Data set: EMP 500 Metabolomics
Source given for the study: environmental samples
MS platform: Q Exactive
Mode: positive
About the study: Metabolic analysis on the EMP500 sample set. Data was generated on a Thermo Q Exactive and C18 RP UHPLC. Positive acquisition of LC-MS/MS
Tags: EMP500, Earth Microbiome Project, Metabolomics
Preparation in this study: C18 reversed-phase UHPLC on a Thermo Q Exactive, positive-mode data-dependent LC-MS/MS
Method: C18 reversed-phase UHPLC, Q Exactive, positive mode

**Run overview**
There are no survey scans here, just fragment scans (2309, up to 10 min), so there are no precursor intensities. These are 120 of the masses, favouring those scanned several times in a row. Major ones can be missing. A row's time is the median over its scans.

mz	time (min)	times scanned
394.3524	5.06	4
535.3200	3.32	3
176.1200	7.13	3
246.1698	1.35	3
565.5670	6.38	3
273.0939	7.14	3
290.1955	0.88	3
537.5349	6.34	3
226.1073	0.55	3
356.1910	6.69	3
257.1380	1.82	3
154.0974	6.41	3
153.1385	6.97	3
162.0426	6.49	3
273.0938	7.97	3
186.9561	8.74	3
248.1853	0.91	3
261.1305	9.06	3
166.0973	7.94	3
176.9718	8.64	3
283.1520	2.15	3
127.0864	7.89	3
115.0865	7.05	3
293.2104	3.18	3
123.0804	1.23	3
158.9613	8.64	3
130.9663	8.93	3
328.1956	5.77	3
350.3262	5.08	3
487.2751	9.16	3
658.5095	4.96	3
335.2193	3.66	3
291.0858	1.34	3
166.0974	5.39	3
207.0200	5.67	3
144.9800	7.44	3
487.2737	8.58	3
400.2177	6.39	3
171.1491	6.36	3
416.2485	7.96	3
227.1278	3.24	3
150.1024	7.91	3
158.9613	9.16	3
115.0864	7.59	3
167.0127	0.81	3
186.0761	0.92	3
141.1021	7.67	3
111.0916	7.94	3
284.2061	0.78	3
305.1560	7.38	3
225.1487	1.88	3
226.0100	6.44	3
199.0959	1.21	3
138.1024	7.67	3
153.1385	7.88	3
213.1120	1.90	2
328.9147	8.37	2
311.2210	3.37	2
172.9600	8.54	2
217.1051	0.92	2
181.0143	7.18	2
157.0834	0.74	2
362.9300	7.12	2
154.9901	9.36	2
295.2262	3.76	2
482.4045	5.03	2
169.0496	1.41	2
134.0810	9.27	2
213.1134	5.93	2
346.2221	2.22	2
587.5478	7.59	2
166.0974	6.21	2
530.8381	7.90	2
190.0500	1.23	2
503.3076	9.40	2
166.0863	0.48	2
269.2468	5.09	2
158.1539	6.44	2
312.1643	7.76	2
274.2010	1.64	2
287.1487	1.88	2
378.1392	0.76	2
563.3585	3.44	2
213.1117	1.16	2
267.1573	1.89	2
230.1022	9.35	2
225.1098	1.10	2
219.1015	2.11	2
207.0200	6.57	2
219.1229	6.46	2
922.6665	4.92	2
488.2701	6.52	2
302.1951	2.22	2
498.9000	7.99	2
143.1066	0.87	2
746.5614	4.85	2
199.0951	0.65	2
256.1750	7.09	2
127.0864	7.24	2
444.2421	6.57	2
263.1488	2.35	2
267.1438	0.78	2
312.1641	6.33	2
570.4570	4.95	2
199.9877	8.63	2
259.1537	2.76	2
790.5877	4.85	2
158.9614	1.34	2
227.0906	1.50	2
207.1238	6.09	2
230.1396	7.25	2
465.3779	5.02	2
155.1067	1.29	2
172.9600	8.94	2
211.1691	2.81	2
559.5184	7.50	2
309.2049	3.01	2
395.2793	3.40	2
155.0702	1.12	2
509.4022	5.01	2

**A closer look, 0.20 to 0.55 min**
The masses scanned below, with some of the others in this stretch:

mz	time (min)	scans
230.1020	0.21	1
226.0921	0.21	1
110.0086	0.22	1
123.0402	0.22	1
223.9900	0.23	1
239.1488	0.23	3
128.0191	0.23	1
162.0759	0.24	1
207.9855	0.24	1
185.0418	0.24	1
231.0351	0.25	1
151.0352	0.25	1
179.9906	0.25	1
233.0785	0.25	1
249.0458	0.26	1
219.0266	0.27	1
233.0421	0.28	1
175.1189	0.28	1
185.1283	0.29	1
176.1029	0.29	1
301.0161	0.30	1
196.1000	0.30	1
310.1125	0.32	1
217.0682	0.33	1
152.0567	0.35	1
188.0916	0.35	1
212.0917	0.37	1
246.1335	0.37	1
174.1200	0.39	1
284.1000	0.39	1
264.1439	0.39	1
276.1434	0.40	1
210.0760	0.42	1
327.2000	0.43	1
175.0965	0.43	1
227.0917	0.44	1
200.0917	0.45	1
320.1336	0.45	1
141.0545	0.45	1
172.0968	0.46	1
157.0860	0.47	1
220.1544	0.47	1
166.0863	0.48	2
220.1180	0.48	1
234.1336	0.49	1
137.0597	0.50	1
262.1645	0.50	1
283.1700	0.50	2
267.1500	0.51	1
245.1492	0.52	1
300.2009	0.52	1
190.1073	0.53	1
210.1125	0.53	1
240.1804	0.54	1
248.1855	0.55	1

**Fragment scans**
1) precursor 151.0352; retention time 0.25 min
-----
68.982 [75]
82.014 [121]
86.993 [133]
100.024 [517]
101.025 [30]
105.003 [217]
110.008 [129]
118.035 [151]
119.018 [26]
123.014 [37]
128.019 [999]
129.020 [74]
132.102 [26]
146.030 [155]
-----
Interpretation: Probably not a sample metabolite as such: magnesium adduct ion, MgC5H7N2O2+. Estimated probability 0.79.

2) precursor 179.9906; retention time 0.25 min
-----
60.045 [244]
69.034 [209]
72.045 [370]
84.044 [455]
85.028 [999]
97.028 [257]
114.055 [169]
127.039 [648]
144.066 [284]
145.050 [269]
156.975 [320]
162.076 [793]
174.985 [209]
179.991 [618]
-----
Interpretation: No formula scored well. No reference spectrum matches.

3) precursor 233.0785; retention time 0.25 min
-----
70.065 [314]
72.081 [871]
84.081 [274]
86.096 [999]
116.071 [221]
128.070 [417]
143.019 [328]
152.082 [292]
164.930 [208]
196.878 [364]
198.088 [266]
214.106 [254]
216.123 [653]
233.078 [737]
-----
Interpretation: By mass alone: 152.082 C7H10N3O+, 86.096 C5H12N+, 84.081 C5H10N+, 72.081 C4H10N+, 70.065 C4H8N+. Often a marker: 86.096 (leucine or isoleucine immonium), 84.081 (lysine or pipecolate immonium), 70.065 (proline immonium); isomers are possible. No formula scored well. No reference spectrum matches.

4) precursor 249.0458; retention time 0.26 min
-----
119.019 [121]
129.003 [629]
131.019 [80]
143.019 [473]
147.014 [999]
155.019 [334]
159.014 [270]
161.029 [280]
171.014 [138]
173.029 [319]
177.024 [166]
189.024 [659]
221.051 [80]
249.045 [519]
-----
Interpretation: Mass differences fit C2H4O2 to 189.024. No formula scored well. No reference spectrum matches.

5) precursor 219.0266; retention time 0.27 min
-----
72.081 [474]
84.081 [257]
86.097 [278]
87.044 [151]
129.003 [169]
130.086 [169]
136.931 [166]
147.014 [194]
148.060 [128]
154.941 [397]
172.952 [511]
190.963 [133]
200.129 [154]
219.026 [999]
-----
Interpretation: No formula scored well. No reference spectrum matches.

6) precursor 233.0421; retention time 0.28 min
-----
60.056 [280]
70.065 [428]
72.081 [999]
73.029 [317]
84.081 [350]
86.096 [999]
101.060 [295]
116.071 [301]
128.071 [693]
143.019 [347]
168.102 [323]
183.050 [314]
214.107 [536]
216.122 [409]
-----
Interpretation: By mass alone: 116.071 C5H10NO2+, 84.081 C5H10N+, 73.029 C3H5O2+, 72.081 C4H10N+, 70.065 C4H8N+. Often a marker: 84.081 (lysine or pipecolate immonium), 70.065 (proline immonium); isomers are possible. No formula scored well. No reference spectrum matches.

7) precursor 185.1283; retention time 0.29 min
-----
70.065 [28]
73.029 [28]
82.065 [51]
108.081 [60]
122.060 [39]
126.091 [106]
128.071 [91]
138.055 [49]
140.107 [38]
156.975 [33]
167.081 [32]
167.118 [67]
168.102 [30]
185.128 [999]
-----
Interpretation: The ion is C9H17N2O2+. Estimated probability 0.97.

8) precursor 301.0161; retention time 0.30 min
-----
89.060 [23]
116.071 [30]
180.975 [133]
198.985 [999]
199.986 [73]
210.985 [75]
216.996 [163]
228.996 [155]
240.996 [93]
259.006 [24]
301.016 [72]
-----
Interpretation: No formula scored well. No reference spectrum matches.

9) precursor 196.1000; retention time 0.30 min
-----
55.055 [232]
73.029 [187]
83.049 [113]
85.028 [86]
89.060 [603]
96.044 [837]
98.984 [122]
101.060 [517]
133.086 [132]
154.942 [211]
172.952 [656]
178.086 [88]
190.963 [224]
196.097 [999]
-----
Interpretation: By mass alone: 133.086 C6H13O3+, 89.060 C4H9O2+. Often a marker: 133.086 (polyethylene glycol unit), 89.060 (polyethylene glycol unit); isomers are possible. No formula scored well. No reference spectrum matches.

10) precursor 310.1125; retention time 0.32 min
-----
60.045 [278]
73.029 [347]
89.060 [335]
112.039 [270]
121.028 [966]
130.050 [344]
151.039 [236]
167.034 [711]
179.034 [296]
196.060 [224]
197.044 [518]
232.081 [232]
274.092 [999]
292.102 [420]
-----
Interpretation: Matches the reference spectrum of N-acetylneuraminate. Formula C11H19NO9, ion [M+H]+, structure CC(=O)NC1C(O)CC(O)(C(=O)O)OC1C(O)C(O)CO. Alternative with the same formula: Aceneuramic acid (CC(=O)NC(C(O)CC(=O)C(=O)O)C(O)C(O)C(O)CO). Class: Organooxygen compounds.

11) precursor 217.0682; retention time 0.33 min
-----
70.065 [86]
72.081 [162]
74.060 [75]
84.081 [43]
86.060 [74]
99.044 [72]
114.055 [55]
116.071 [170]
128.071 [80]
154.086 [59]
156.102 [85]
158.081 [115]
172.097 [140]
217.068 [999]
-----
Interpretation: By mass alone: 114.055 C5H8NO2+, 86.060 C4H8NO+, 74.060 C3H8NO+, 70.065 C4H8N+. Often a marker: 70.065 (proline immonium); isomers are possible. No formula scored well. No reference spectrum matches.

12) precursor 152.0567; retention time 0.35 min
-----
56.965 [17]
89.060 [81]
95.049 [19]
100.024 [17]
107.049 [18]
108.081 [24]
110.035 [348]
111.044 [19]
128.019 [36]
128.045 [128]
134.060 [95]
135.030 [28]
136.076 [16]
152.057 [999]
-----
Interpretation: Fragment formulas: 135.030 C5H3N4O+, 110.035 C4H4N3O+. The ion is C5H6N5O+. Estimated probability 1.00. Class: Imidazopyrimidines.

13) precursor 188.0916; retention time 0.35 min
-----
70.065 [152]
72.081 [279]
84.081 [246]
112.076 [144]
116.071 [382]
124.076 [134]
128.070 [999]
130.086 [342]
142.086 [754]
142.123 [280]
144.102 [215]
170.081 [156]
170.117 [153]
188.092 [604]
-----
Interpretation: Fragments: 142.086 C7H12NO2+, 128.070 C6H10NO2+. Likely formula C8H13NO4 ([M+H]+, ion C8H14NO4+). Estimated probability 0.92.

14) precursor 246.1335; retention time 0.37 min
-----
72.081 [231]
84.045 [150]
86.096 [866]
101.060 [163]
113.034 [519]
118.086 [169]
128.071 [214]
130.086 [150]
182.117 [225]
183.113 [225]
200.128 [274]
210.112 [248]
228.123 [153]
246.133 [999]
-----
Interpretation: Mass differences fit H2O to 228.123, 2 H2O to 210.112, CH2O2 to 200.128, CH2O2 + H2O to 182.117. Ion formula probably C11H20NO5+. Estimated probability 0.78. Class: Carboxylic acids and derivatives.

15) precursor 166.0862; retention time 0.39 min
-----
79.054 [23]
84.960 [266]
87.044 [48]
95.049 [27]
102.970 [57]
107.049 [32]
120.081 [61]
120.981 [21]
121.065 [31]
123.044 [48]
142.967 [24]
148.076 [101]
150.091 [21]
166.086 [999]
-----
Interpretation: Mass differences fit H2O to 148.076, CH3NO to 121.065, CH2O2 to 120.081. The ion is C9H12NO2+. Estimated probability 0.99.

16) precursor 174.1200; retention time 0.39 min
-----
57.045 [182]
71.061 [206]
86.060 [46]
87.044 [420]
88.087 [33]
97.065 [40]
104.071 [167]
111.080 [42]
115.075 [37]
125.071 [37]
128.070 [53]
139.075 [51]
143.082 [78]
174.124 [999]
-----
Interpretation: No formula scored well. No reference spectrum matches.

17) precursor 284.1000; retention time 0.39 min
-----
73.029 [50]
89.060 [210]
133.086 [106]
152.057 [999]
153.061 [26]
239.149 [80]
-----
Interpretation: [M+H]+ of C10H13N5O5; a weak lead is Guanosine, Nc1nc2c(ncn2C2OC(CO)C(O)C2O)c(=O)[nH]1 or something close to it. Estimated probability 0.57.
Ranked candidates for C10H13N5O5 [M+H]+: Guanosine, Nc1nc2c(ncn2C2OC(CO)C(O)C2O)c(=O)[nH]1 (0.08) | O=c1[nH]c(NC2OCC(O)C(O)C2O)nc2nc[nH]c12 (0.06) | Nc1nc2nc[nH]c2c(=O)n1C1OCC(O)C(O)C1O (0.05) | other (0.81)

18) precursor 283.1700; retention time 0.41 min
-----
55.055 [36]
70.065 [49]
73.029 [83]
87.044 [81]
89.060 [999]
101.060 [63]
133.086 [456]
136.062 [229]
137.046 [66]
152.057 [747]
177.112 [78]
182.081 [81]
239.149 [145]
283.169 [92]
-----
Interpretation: By mass alone: 136.062 C5H6N5+, 133.086 C6H13O3+, 89.060 C4H9O2+, 87.044 C4H7O2+, 73.029 C3H5O2+. Often a marker: 136.062 (protonated adenine), 133.086 (polyethylene glycol unit), 89.060 (polyethylene glycol unit); isomers are possible. No formula scored well. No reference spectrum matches.

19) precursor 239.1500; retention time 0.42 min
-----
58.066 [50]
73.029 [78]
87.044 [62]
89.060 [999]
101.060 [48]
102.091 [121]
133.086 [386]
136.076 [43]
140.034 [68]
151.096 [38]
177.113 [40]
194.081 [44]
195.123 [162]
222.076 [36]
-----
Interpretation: Likely pentaethylene glycol, OCCOCCOCCOCCOCCO (C10H22O6, [M+H]+). Estimated probability 0.76. Class: Organooxygen compounds.
Ranked candidates for C10H22O6 [M+H]+: pentaethylene glycol, OCCOCCOCCOCCOCCO (0.76) | other (0.24)

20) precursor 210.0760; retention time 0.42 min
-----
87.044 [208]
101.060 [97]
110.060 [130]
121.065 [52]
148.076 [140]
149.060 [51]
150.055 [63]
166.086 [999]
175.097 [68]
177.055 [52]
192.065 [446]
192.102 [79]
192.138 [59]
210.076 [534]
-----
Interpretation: Peaks explained: 192.065 C10H10NO3+, 166.086 C9H12NO2+, 87.044 C4H7O2+. The ion is C10H12NO4+. Estimated probability 0.98.

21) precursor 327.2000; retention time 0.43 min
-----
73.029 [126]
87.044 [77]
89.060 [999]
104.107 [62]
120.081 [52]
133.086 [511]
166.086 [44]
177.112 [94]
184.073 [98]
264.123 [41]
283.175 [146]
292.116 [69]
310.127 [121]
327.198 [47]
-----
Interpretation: Likely heptaethylene glycol, OCCOCCOCCOCCOCCOCCOCCO (C14H30O8, [M+H]+). Estimated probability 0.71. Class: Organooxygen compounds.
Ranked candidates for C14H30O8 [M+H]+: heptaethylene glycol, OCCOCCOCCOCCOCCOCCOCCO (0.71) | other (0.29)

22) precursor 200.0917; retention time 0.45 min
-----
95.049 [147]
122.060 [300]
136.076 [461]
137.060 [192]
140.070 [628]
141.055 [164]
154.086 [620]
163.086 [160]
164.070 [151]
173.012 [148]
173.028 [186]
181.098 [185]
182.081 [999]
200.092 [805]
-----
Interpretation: Assigned ions: 182.081 C9H12NO3+, 154.086 C8H12NO2+, 140.070 C7H10NO2+. The ion is C9H14NO4+. Estimated probability 1.00.

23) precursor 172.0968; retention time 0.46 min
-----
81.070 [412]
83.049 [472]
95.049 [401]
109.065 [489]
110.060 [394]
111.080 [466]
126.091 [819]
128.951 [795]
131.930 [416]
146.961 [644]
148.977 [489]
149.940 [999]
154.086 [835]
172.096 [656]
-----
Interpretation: Mass differences fit H2O to 154.086, CH2O2 to 126.091. Fragment formulas: 154.086 C8H12NO2+, 126.091 C7H12NO+. The ion is C8H14NO3+. Estimated probability 0.99.

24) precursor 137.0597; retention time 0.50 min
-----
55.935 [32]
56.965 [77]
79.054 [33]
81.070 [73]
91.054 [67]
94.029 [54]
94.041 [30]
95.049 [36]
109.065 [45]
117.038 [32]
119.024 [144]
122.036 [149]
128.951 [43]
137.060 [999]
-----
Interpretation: Mass differences fit CO to 109.065, C2H2O to 95.049, CH2O2 to 91.054. By mass alone: 109.065 C7H9O+, 95.049 C6H7O+, 94.029 C5H4NO+, 91.054 C7H7+, 81.070 C6H9+. Often a marker: 91.054 (benzyl or tropylium); isomers are possible. No formula scored well. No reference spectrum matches.

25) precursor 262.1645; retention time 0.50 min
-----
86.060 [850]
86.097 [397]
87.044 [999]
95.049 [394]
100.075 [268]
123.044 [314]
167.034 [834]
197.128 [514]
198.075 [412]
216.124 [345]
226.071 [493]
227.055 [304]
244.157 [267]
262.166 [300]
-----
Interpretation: Mass differences fit C2H6O to 216.124. Ion formula probably C12H24NO5+. This scan alone may not settle the call. Estimated probability 0.81.

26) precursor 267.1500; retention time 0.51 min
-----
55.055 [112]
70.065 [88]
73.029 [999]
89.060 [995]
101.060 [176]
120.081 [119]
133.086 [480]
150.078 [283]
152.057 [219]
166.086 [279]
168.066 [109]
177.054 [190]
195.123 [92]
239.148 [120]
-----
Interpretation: By mass alone: 120.081 C8H10N+, 70.065 C4H8N+, 55.055 C4H7+. No formula scored well. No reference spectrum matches.

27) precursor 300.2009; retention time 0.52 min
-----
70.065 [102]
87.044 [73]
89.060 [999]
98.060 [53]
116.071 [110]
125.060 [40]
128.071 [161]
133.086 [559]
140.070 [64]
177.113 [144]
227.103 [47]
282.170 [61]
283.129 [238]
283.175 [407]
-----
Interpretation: Mass differences fit NH3 to 283.175. Likely Hexaethylene glycol, OCCOCCOCCOCCOCCOCCO (C12H26O7, [M+NH4]+). Estimated probability 0.89. Class: Organooxygen compounds.
Ranked candidates for C12H26O7 [M+NH4]+: Hexaethylene glycol, OCCOCCOCCOCCOCCOCCO (0.89) | other (0.11)

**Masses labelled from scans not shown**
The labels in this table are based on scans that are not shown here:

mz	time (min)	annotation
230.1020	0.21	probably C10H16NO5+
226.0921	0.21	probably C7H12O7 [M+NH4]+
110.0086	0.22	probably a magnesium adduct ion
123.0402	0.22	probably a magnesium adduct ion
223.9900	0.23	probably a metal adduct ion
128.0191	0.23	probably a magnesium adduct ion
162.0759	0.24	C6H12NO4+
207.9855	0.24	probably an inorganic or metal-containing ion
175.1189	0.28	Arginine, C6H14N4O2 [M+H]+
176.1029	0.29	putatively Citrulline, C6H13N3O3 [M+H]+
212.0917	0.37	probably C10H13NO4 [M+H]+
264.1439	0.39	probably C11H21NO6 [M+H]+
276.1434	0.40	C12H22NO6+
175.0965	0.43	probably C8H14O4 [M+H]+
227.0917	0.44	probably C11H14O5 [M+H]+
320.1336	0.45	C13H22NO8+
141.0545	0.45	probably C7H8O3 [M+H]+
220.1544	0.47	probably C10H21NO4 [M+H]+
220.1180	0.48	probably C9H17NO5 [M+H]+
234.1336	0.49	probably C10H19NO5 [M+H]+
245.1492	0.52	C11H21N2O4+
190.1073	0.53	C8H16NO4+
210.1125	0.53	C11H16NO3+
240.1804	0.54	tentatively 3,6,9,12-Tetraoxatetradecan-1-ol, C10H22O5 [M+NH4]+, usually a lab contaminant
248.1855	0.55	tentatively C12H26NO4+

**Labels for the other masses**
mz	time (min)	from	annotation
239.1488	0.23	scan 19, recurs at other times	likely pentaethylene glycol, C10H22O6 [M+H]+, usually a lab contaminant (perhaps background, or a peak's tail)
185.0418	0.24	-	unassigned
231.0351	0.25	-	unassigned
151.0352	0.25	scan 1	probably a magnesium adduct ion
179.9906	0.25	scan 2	unassigned
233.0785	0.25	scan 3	unassigned
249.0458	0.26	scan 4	unassigned
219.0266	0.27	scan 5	unassigned
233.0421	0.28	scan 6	unassigned
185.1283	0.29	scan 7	C9H17N2O2+
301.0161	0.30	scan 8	unassigned
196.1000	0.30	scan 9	unassigned
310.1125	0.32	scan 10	putatively N-acetylneuraminate or an isomer, C11H19NO9 [M+H]+
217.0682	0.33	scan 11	unassigned
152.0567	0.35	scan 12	C5H6N5O+
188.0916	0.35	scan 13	probably C8H13NO4 [M+H]+
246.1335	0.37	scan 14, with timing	probably [M+H-H2O]+ of the molecule that gives 264.1439 (C11H21NO6)
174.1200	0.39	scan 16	unassigned
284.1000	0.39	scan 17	tentatively Guanosine or an isomer, C10H13N5O5 [M+H]+
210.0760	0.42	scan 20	C10H12NO4+
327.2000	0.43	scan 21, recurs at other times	likely heptaethylene glycol, C14H30O8 [M+H]+, usually a lab contaminant (perhaps background, or a peak's tail)
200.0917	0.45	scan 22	C9H14NO4+
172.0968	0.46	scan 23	C8H14NO3+
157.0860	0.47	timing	probably [M+H-H2O]+ of the molecule that gives 175.0965 (C8H14O4)
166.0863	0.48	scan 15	C9H12NO2+
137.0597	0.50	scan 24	unassigned
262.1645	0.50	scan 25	tentatively C12H24NO5+
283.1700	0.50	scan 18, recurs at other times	unassigned (perhaps background, or a peak's tail)
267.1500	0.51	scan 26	unassigned
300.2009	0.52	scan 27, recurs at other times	likely Hexaethylene glycol, C12H26O7 [M+NH4]+, usually a lab contaminant (perhaps background, or a peak's tail)

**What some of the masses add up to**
- At 0.39 min, 2 masses probably come from one molecule, C11H21NO6: 264.1439 [M+H]+ and 246.1335 [M+H-H2O]+.
- At 0.43 min, 2 masses probably come from one molecule, C8H14O4: 175.0965 [M+H]+ and 157.0860 [M+H-H2O]+.